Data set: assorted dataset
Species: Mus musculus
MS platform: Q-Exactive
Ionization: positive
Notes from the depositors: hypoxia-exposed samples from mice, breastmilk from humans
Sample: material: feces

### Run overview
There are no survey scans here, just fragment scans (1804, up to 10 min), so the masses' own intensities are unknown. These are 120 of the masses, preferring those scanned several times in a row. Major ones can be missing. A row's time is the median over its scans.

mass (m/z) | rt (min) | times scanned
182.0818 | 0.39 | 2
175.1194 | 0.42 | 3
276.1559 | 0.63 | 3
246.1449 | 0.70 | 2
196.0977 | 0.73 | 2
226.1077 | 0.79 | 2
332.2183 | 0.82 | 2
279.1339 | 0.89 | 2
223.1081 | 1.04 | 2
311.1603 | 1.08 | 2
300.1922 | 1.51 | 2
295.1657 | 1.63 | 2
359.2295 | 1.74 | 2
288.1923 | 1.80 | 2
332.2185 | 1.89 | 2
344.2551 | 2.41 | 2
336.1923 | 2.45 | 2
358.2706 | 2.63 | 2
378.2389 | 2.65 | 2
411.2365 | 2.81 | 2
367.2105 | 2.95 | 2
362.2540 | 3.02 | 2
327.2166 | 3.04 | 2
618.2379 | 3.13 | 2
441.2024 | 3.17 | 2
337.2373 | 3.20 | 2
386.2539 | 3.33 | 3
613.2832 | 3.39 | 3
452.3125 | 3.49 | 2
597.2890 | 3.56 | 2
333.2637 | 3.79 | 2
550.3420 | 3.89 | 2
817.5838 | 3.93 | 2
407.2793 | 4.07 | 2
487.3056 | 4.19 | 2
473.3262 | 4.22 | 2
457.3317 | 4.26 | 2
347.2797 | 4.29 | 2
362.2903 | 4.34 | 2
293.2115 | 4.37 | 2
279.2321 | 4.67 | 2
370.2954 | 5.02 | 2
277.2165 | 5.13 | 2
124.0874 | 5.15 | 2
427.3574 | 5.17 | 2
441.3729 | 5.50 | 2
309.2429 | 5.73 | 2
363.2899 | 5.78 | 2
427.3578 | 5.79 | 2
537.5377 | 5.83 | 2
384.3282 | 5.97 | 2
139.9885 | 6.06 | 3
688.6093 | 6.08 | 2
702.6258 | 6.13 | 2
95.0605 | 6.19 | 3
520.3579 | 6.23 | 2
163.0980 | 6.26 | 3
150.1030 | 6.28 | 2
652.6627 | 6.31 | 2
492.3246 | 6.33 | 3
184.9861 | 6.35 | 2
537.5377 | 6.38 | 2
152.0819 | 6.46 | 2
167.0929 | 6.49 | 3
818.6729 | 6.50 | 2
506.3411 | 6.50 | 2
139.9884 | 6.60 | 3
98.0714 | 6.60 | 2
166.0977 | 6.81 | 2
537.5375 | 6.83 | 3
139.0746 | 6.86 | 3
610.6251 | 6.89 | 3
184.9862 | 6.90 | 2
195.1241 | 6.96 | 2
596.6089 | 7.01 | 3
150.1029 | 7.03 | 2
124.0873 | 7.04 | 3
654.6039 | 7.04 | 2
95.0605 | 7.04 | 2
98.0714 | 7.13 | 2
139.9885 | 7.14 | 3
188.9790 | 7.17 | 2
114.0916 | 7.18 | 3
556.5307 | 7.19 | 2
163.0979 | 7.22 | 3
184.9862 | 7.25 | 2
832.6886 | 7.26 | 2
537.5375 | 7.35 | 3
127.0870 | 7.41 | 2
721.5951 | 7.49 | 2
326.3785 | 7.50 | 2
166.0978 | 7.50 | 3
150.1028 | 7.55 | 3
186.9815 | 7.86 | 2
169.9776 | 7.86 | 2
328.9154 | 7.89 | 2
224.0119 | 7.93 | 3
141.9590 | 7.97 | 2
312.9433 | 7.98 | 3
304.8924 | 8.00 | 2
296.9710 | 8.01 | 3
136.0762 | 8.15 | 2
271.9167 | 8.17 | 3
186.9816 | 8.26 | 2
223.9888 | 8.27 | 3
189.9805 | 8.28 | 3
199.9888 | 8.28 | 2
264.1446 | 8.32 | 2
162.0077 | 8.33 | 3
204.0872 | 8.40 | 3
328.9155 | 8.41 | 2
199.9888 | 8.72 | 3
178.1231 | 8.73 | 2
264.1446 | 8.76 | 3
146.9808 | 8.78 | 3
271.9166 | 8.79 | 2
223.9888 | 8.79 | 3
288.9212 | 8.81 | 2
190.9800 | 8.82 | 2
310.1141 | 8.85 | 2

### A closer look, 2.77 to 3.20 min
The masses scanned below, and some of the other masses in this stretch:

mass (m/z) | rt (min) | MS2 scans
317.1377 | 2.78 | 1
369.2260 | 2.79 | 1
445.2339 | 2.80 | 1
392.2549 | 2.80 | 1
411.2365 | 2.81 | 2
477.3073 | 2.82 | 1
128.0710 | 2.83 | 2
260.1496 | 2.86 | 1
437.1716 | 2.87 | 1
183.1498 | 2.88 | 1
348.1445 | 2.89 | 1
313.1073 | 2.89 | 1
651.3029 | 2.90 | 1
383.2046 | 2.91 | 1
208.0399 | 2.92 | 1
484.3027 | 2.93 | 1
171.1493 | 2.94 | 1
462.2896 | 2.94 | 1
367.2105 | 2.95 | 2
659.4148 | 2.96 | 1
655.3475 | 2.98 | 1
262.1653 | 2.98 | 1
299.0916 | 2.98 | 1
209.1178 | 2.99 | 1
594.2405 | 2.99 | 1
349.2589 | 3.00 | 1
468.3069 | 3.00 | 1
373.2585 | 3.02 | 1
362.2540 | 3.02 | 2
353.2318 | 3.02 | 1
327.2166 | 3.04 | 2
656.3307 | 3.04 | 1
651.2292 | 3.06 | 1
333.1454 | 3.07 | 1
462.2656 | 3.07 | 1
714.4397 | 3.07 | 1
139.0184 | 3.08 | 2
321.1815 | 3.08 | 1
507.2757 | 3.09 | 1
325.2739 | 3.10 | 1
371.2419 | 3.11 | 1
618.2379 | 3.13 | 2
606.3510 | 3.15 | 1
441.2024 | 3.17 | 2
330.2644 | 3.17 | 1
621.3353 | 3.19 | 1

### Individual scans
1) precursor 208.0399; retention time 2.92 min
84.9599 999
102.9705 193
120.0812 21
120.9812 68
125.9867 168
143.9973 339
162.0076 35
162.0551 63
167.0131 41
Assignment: Probably not a sample metabolite as such: calcium adduct ion, CaC7H10N3O2+.

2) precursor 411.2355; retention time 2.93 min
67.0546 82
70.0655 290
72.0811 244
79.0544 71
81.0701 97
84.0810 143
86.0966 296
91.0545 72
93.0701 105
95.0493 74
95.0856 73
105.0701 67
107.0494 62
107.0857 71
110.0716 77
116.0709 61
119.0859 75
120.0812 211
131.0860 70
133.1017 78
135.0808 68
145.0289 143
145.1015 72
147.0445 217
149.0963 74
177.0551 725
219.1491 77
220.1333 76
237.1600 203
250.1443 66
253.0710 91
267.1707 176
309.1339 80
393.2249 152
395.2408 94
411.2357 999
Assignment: Neutral losses: H2O to 393.2249. Low-mass fragments fit 149.0963 C10H13O+, 145.1015 C11H13+, 135.0808 C9H11O+, 133.1017 C10H13+, 131.0860 C10H11+, 120.0812 C8H10N+, 119.0859 C9H11+, 116.0709 C5H10NO2+, 110.0716 C5H8N3+, 107.0857 C8H11+, 107.0494 C7H7O+, 105.0701 C8H9+, 95.0856 C7H11+, 95.0493 C6H7O+, 93.0701 C7H9+, 91.0545 C7H7+, 86.0966 C5H12N+, 84.0810 C5H10N+, 81.0701 C6H9+, 79.0544 C6H7+, 72.0811 C4H10N+, 70.0655 C4H8N+, 67.0546 C5H7+.

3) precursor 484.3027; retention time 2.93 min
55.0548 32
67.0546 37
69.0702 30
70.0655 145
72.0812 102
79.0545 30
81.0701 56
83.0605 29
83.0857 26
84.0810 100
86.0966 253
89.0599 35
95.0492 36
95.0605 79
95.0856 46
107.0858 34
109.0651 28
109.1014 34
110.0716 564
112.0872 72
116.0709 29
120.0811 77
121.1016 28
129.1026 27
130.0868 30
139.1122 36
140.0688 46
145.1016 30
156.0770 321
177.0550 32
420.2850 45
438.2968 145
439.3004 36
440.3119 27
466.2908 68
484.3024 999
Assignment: C24H42N3O7+; most likely C24H41N3O7 as [M+H]+. No structure assigned. A better scan would help confirm this.
Fragment ions:
- 484.3024 = C24H42N3O7+ (precursor)
- 466.2908 = C24H40N3O6+ (loss of H2O)
- 440.3119 = C23H42N3O5+ (loss of CO2)
- 438.2968 = C23H40N3O5+ (loss of CH2O2)
- 177.0550 = C10H9O3+
- 156.0770 = C6H10N3O2+
- 145.1016 = C11H13+
- 139.1122 = C9H15O+
- 130.0868 = C6H12NO2+
- 129.1026 = C6H13N2O+
- 121.1016 = C9H13+
- 120.0811 = C8H10N+
- 116.0709 = C5H10NO2+
- 112.0872 = C5H10N3+
- 110.0716 = C5H8N3+
- 109.1014 = C8H13+
- 109.0651 = C7H9O+
- 107.0858 = C8H11+
- 95.0856 = C7H11+
- 95.0605 = C5H7N2+
- 95.0492 = C6H7O+
- 86.0966 = C5H12N+
- 84.0810 = C5H10N+
- 83.0857 = C6H11+
- 83.0605 = C4H7N2+
- 81.0701 = C6H9+
- 79.0545 = C6H7+
- 72.0812 = C4H10N+
- 70.0655 = C4H8N+
- 69.0702 = C5H9+
- 67.0546 = C5H7+
- 55.0548 = C4H7+

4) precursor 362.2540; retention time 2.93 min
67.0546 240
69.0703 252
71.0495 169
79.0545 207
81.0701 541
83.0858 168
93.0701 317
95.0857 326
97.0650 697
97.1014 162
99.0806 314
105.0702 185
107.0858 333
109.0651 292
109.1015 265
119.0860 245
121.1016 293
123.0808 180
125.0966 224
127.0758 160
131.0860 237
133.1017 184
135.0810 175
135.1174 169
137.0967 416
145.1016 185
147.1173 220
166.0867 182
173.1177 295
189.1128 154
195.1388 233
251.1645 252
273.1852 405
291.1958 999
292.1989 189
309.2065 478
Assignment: C18H36NO6+; most likely C18H32O6 as [M+NH4]+. No structure assigned.
Fragment ions:
- 309.2065 = C18H29O4+ (loss of 2 H2O + NH3)
- 291.1958 = C18H27O3+
- 273.1852 = C18H25O2+
- 251.1645 = C15H23O3+
- 195.1388 = C12H19O2+
- 189.1128 = C9H17O4+
- 173.1177 = C9H17O3+
- 166.0867 = C9H12NO2+
- 147.1173 = C11H15+
- 145.1016 = C11H13+
- 137.0967 = C9H13O+
- 135.1174 = C10H15+
- 135.0810 = C9H11O+
- 133.1017 = C10H13+
- 131.0860 = C10H11+
- 127.0758 = C7H11O2+
- 125.0966 = C8H13O+
- 123.0808 = C8H11O+
- 121.1016 = C9H13+
- 119.0860 = C9H11+
- 109.1015 = C8H13+
- 109.0651 = C7H9O+
- 107.0858 = C8H11+
- 105.0702 = C8H9+
- 99.0806 = C6H11O+
- 97.1014 = C7H13+
- 97.0650 = C6H9O+
- 95.0857 = C7H11+
- 93.0701 = C7H9+
- 83.0858 = C6H11+
- 81.0701 = C6H9+
- 79.0545 = C6H7+
- 71.0495 = C4H7O+
- 69.0703 = C5H9+
- 67.0546 = C5H7+
Chance of each structure for C18H32O6 [M+NH4]+:
- delta14-10-PhytoF, CCC(O)C=CC1OC(C(O)CCCCCCCC(=O)O)CC1O (0.13)
- delta14-9-PhytoF, CCC(O)C=CC(O)C1CC(O)C(CCCCCCCC(=O)O)O1 (0.09)
- delta10-13-PhytoF, CCC1OC(C(O)C=CC(O)CCCCCCCC(=O)O)CC1O (0.04)
- FA 18:2+4O, CCC(O)C1CC(O)C(C=CC(O)CCCCCCCC(=O)O)O1 (0.04)
- none of these (0.70)

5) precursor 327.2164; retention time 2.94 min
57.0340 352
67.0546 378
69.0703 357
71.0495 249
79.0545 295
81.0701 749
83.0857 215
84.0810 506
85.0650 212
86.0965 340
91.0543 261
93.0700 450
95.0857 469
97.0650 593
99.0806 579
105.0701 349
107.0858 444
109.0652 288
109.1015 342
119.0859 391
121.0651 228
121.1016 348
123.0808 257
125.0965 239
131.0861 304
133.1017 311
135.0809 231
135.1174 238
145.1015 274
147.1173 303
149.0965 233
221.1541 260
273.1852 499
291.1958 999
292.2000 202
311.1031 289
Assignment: Neutral losses: 2 H2O to 291.1958, 3 H2O to 273.1852. Low-mass fragments fit 149.0965 C10H13O+, 147.1173 C11H15+, 145.1015 C11H13+, 135.1174 C10H15+, 135.0809 C9H11O+, 133.1017 C10H13+, 131.0861 C10H11+, 125.0965 C8H13O+, 123.0808 C8H11O+, 121.1016 C9H13+, 121.0651 C8H9O+, 119.0859 C9H11+, 109.1015 C8H13+, 109.0652 C7H9O+, 107.0858 C8H11+, 105.0701 C8H9+, 99.0806 C6H11O+, 97.0650 C6H9O+, 95.0857 C7H11+, 93.0700 C7H9+, 91.0543 C7H7+, 86.0965 C5H12N+, 85.0650 C5H9O+, 84.0810 C5H10N+, 83.0857 C6H11+, 81.0701 C6H9+, 79.0545 C6H7+, 71.0495 C4H7O+, 69.0703 C5H9+, 67.0546 C5H7+, 57.0340 C3H5O+.

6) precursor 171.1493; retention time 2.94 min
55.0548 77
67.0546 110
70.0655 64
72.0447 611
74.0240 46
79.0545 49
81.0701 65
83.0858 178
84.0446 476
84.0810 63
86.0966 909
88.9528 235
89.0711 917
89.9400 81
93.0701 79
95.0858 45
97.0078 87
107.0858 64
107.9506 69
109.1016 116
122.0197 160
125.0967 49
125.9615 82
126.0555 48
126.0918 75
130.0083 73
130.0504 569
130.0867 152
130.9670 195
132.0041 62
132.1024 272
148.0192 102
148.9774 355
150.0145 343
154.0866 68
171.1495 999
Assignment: C9H19N2O+; most likely C9H18N2O as [M+H]+. No structure assigned. A better scan would help confirm this.
Fragment ions:
- 171.1495 = C9H19N2O+ (precursor)
- 126.0918 = C7H12NO+ (loss of C2H7N)
- 125.0967 = C8H13O+ (loss of CH6N2)
- 109.1016 = C8H13+ (loss of CH6N2O)
- 107.0858 = C8H11+
- 95.0858 = C7H11+ (loss of C2H8N2O)
- 93.0701 = C7H9+
- 89.0711 = C3H9N2O+ (loss of C6H10)
- 86.0966 = C5H12N+ (loss of C4H7NO)
- 84.0810 = C5H10N+ (loss of C4H9NO)
- 84.0446 = C4H6NO+ (loss of C5H13N)
- 83.0858 = C6H11+ (loss of C3H8N2O)
- 81.0701 = C6H9+ (loss of C3H10N2O)
- 79.0545 = C6H7+
- 72.0447 = C3H6NO+ (loss of C6H13N)
- 70.0655 = C4H8N+
- 67.0546 = C5H7+
- 55.0548 = C4H7+

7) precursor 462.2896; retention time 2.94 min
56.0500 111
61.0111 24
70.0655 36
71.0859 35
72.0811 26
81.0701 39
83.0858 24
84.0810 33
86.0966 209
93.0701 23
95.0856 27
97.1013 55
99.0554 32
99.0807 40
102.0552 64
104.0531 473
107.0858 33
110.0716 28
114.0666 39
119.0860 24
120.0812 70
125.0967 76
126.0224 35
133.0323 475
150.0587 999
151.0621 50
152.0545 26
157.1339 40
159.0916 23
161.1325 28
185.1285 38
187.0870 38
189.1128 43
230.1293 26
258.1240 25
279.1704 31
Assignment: Tentative composition C23H44NO6S+. A better scan would help confirm this.
Fragment ions:
- 189.1128 = C9H17O4+
- 150.0587 = C5H12NO2S+
- 133.0323 = C5H9O2S+
- 125.0967 = C8H13O+
- 120.0812 = C8H10N+
- 104.0531 = C4H10NS+
- 102.0552 = C4H8NO2+
- 99.0807 = C6H11O+
- 97.1013 = C7H13+
- 86.0966 = C5H12N+
- 56.0500 = C3H6N+

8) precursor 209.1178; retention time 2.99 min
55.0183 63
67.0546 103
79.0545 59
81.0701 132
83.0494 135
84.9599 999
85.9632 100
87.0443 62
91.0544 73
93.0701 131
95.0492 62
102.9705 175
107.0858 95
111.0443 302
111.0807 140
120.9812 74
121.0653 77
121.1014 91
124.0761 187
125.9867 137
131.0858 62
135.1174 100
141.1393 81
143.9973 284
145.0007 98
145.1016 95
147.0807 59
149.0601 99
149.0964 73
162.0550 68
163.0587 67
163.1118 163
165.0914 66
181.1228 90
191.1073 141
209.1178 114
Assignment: Composition C12H17O3+; not identified further. Possibly formed in the source. Some main peaks are unassigned, so the spectrum may be mixed.

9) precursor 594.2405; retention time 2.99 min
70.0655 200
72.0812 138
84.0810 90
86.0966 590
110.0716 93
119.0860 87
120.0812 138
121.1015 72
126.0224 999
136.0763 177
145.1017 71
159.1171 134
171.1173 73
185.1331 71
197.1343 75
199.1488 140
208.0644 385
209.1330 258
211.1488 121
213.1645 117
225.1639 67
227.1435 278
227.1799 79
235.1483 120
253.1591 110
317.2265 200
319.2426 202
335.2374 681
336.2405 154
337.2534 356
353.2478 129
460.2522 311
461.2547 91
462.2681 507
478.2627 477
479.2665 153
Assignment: C26H44NO10S2+; most likely C26H43NO10S2 as [M+H]+. No structure assigned. Likely class: Steroids and steroid derivatives.
Fragment ions:
- 353.2478 = C24H33O2+
- 337.2534 = C24H33O+
- 335.2374 = C24H31O+
- 319.2426 = C24H31+
- 317.2265 = C24H29+
- 253.1591 = C18H21O+
- 235.1483 = C18H19+
- 227.1799 = C17H23+
- 227.1435 = C16H19O+
- 225.1639 = C17H21+
- 213.1645 = C16H21+
- 211.1488 = C16H19+
- 209.1330 = C16H17+
- 208.0644 = C7H14NO4S+
- 199.1488 = C15H19+
- 185.1331 = C14H17+
- 171.1173 = C13H15+
- 159.1171 = C12H15+
- 145.1017 = C11H13+
- 136.0763 = C8H10NO+
- 126.0224 = C2H8NO3S+
- 121.1015 = C9H13+
- 120.0812 = C8H10N+
- 119.0860 = C9H11+
- 86.0966 = C5H12N+
- 84.0810 = C5H10N+
- 72.0812 = C4H10N+
- 70.0655 = C4H8N+

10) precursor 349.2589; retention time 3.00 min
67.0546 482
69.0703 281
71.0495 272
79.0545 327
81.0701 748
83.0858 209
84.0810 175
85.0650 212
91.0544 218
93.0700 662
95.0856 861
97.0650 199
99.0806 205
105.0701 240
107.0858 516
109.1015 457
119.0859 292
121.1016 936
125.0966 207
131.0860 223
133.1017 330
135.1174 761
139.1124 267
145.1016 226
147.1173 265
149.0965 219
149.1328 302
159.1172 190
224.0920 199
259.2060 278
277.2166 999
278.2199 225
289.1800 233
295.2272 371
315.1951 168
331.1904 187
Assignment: Neutral losses: 3 H2O to 295.2272. Low-mass fragments fit 149.1328 C11H17+, 149.0965 C10H13O+, 147.1173 C11H15+, 145.1016 C11H13+, 139.1124 C9H15O+, 135.1174 C10H15+, 133.1017 C10H13+, 131.0860 C10H11+, 125.0966 C8H13O+, 121.1016 C9H13+, 119.0859 C9H11+, 109.1015 C8H13+, 107.0858 C8H11+, 105.0701 C8H9+, 99.0806 C6H11O+, 97.0650 C6H9O+, 95.0856 C7H11+, 93.0700 C7H9+, 91.0544 C7H7+, 85.0650 C5H9O+, 84.0810 C5H10N+, 83.0858 C6H11+, 81.0701 C6H9+, 79.0545 C6H7+, 71.0495 C4H7O+, 69.0703 C5H9+, 67.0546 C5H7+.

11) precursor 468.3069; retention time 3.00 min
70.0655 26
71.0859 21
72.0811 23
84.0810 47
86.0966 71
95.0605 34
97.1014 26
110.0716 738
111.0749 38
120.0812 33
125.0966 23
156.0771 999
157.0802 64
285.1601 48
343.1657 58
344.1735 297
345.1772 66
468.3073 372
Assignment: C24H42N3O6+; most likely C24H41N3O6 as [M+H]+. No structure assigned. A better scan would help confirm this.
Fragment ions:
- 468.3073 = C24H42N3O6+ (precursor)
- 156.0771 = C6H10N3O2+
- 110.0716 = C5H8N3+
- 86.0966 = C5H12N+
- 84.0810 = C5H10N+

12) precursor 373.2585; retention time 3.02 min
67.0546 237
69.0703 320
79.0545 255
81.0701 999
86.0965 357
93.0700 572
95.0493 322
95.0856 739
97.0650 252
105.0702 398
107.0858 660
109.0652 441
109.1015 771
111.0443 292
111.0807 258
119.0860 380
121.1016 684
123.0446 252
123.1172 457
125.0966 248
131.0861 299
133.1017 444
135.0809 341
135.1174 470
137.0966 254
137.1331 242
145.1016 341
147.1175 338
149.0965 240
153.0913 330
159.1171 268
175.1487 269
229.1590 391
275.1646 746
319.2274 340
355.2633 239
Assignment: Neutral losses: 3 H2O to 319.2274. Low-mass fragments fit 159.1171 C12H15+, 149.0965 C10H13O+, 147.1175 C11H15+, 145.1016 C11H13+, 137.1331 C10H17+, 137.0966 C9H13O+, 135.1174 C10H15+, 135.0809 C9H11O+, 133.1017 C10H13+, 131.0861 C10H11+, 125.0966 C8H13O+, 123.1172 C9H15+, 123.0446 C7H7O2+, 121.1016 C9H13+, 119.0860 C9H11+, 111.0807 C7H11O+, 111.0443 C6H7O2+, 109.1015 C8H13+, 109.0652 C7H9O+, 107.0858 C8H11+, 105.0702 C8H9+, 97.0650 C6H9O+, 95.0856 C7H11+, 95.0493 C6H7O+, 93.0700 C7H9+, 86.0965 C5H12N+, 81.0701 C6H9+, 79.0545 C6H7+, 69.0703 C5H9+, 67.0546 C5H7+.

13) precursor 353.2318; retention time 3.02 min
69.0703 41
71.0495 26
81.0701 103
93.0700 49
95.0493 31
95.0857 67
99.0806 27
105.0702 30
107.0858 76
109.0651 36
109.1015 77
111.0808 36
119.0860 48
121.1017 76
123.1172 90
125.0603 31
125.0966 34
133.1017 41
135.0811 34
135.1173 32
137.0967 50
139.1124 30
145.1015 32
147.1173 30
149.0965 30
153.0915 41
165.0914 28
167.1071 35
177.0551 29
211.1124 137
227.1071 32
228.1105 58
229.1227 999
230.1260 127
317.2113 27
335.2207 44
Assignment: Composition C20H33O5+; not identified further. A better scan would help confirm this. Some main peaks are unassigned, so the spectrum may be mixed.

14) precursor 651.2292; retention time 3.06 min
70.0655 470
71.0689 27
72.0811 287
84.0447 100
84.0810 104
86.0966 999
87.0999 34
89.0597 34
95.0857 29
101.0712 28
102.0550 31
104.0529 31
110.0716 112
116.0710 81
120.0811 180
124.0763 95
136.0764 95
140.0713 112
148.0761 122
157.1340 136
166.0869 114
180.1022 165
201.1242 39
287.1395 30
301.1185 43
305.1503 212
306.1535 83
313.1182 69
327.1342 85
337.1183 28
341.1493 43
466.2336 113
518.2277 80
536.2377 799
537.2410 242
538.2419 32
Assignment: Low-mass fragments fit 166.0869 C9H12NO2+, 157.1340 C8H17N2O+, 140.0713 C7H10NO2+, 136.0764 C8H10NO+, 124.0763 C7H10NO+, 120.0811 C8H10N+, 116.0710 C5H10NO2+, 110.0716 C5H8N3+, 86.0966 C5H12N+, 84.0810 C5H10N+, 84.0447 C4H6NO+, 72.0811 C4H10N+, 70.0655 C4H8N+.

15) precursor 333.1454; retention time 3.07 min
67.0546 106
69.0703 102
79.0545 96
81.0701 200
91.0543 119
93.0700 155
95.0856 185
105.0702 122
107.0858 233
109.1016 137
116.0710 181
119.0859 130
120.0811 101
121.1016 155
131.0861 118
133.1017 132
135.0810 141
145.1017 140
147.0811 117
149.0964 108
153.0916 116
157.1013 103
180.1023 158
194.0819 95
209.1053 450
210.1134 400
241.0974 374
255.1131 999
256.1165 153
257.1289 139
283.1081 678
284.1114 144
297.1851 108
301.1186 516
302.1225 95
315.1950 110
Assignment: C17H21N2O5+; most likely C17H20N2O5 as [M+H]+. No structure assigned. A better scan would help confirm this.
Fragment ions:
- 301.1186 = C16H17N2O4+ (loss of CH4O)
- 283.1081 = C16H15N2O3+
- 257.1289 = C15H17N2O2+ (loss of C2H4O3)
- 255.1131 = C15H15N2O2+ (loss of C2H6O3)
- 241.0974 = C14H13N2O2+ (loss of C3H8O3)
- 210.1134 = C11H16NO3+
- 209.1053 = C11H15NO3+•
- 194.0819 = C10H12NO3+
- 180.1023 = C10H14NO2+
- 157.1013 = C12H13+
- 153.0916 = C9H13O2+
- 149.0964 = C10H13O+
- 147.0811 = C10H11O+
- 145.1017 = C11H13+
- 135.0810 = C9H11O+
- 133.1017 = C10H13+
- 131.0861 = C10H11+
- 121.1016 = C9H13+
- 120.0811 = C8H10N+
- 119.0859 = C9H11+
- 116.0710 = C5H10NO2+
- 109.1016 = C8H13+
- 107.0858 = C8H11+
- 105.0702 = C8H9+
- 95.0856 = C7H11+
- 93.0700 = C7H9+
- 91.0543 = C7H7+
- 81.0701 = C6H9+
- 79.0545 = C6H7+
- 69.0703 = C5H9+
- 67.0546 = C5H7+

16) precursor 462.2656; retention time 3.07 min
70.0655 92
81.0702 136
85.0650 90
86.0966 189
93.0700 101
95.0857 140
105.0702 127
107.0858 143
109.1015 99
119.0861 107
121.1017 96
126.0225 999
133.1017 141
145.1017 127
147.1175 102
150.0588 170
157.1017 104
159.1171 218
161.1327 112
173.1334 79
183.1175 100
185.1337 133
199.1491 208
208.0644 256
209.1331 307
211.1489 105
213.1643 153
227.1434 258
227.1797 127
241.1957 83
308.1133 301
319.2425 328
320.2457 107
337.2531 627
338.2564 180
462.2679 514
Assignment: Tentative composition C26H40NO4S+. Possibly formed in the source.
Fragment ions:
- 462.2679 = C26H40NO4S+ (precursor)
- 337.2531 = C24H33O+
- 319.2425 = C24H31+
- 241.1957 = C18H25+
- 227.1797 = C17H23+
- 227.1434 = C16H19O+
- 213.1643 = C16H21+
- 211.1489 = C16H19+
- 209.1331 = C16H17+
- 208.0644 = C7H14NO4S+
- 199.1491 = C15H19+
- 185.1337 = C14H17+
- 183.1175 = C14H15+
- 173.1334 = C13H17+
- 161.1327 = C12H17+
- 159.1171 = C12H15+
- 157.1017 = C12H13+
- 150.0588 = C5H12NO2S+
- 147.1175 = C11H15+
- 145.1017 = C11H13+
- 133.1017 = C10H13+
- 126.0225 = C2H8NO3S+
- 121.1017 = C9H13+
- 119.0861 = C9H11+
- 109.1015 = C8H13+
- 107.0858 = C8H11+
- 105.0702 = C8H9+
- 95.0857 = C7H11+
- 93.0700 = C7H9+
- 86.0966 = C5H12N+
- 85.0650 = C5H9O+
- 81.0702 = C6H9+
- 70.0655 = C4H8N+

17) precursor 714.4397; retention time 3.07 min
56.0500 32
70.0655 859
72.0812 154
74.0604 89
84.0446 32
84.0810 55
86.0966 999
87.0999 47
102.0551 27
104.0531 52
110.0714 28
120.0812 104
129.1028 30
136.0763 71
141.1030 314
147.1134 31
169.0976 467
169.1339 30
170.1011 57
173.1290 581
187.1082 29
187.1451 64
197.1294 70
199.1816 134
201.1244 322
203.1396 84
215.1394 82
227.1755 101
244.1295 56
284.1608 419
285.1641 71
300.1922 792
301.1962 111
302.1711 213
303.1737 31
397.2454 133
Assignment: Low-mass fragments fit 173.1290 C8H17N2O2+, 169.0976 C8H13N2O2+, 141.1030 C7H13N2O+, 136.0763 C8H10NO+, 120.0812 C8H10N+, 86.0966 C5H12N+, 84.0810 C5H10N+, 74.0604 C3H8NO+, 72.0812 C4H10N+, 70.0655 C4H8N+.

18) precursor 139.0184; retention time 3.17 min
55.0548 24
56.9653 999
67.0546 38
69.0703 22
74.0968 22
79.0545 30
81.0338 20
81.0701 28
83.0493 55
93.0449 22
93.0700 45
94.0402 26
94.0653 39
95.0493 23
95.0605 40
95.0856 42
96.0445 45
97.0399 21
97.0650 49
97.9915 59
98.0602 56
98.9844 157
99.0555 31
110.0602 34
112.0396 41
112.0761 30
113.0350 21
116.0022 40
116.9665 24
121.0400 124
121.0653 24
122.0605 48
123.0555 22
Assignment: Likely inorganic or metal-containing ion. A better scan would help confirm this.

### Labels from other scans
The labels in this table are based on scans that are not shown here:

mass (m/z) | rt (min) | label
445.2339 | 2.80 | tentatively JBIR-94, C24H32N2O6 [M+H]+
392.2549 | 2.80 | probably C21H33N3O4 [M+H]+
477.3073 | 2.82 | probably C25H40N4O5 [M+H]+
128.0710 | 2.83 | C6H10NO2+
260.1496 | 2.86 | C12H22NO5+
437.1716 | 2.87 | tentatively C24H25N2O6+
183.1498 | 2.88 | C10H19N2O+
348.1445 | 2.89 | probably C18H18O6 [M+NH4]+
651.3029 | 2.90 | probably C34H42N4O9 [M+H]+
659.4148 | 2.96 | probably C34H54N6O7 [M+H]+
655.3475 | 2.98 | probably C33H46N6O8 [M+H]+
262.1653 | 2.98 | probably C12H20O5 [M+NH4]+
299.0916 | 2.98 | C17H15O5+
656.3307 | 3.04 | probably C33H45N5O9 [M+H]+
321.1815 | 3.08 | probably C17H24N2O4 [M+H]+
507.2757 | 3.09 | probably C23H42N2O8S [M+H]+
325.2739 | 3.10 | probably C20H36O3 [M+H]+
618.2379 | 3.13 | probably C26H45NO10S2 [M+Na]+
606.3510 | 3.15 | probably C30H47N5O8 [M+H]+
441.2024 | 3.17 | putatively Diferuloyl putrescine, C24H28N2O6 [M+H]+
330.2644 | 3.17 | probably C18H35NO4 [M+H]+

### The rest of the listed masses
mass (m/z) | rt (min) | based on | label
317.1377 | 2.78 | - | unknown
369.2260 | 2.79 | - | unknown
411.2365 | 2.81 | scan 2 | unknown
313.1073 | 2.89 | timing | probably [M+H-H2O]+ of the molecule that gives 348.1445 (C18H18O6)
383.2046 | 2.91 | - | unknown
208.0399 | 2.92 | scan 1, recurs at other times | probably a calcium adduct ion (perhaps background, or a peak's tail)
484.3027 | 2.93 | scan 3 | probably C24H41N3O7 [M+H]+
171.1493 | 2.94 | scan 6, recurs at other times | probably C9H18N2O [M+H]+ (perhaps background, or a peak's tail)
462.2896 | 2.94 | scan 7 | tentatively C23H44NO6S+
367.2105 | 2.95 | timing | probably [M+Na]+ of the molecule that gives 362.2540 (C18H32O6)
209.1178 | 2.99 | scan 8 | probably C12H17O3+ (the spectrum may be mixed)
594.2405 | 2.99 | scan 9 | probably C26H43NO10S2 [M+H]+
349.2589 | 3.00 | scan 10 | unknown
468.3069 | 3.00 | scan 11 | probably C24H41N3O6 [M+H]+
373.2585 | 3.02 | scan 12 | unknown
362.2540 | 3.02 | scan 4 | probably C18H32O6 [M+NH4]+
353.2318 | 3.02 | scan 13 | probably C20H33O5+ (the spectrum may be mixed)
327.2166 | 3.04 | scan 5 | unknown
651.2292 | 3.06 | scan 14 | unknown
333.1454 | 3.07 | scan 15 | probably C17H20N2O5 [M+H]+
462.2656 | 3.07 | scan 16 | tentatively C26H40NO4S+
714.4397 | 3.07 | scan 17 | unknown
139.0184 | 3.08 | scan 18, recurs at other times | probably an inorganic or metal-containing ion (perhaps background, or a peak's tail)
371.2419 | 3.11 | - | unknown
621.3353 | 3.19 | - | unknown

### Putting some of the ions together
- At 2.89 min, 2 masses probably come from one molecule, C18H18O6: 348.1445 [M+NH4]+ and 313.1073 [M+H-H2O]+.
- At 3.02 min, 2 masses probably come from one molecule, C18H32O6: 362.2540 [M+NH4]+ and 367.2105 [M+Na]+.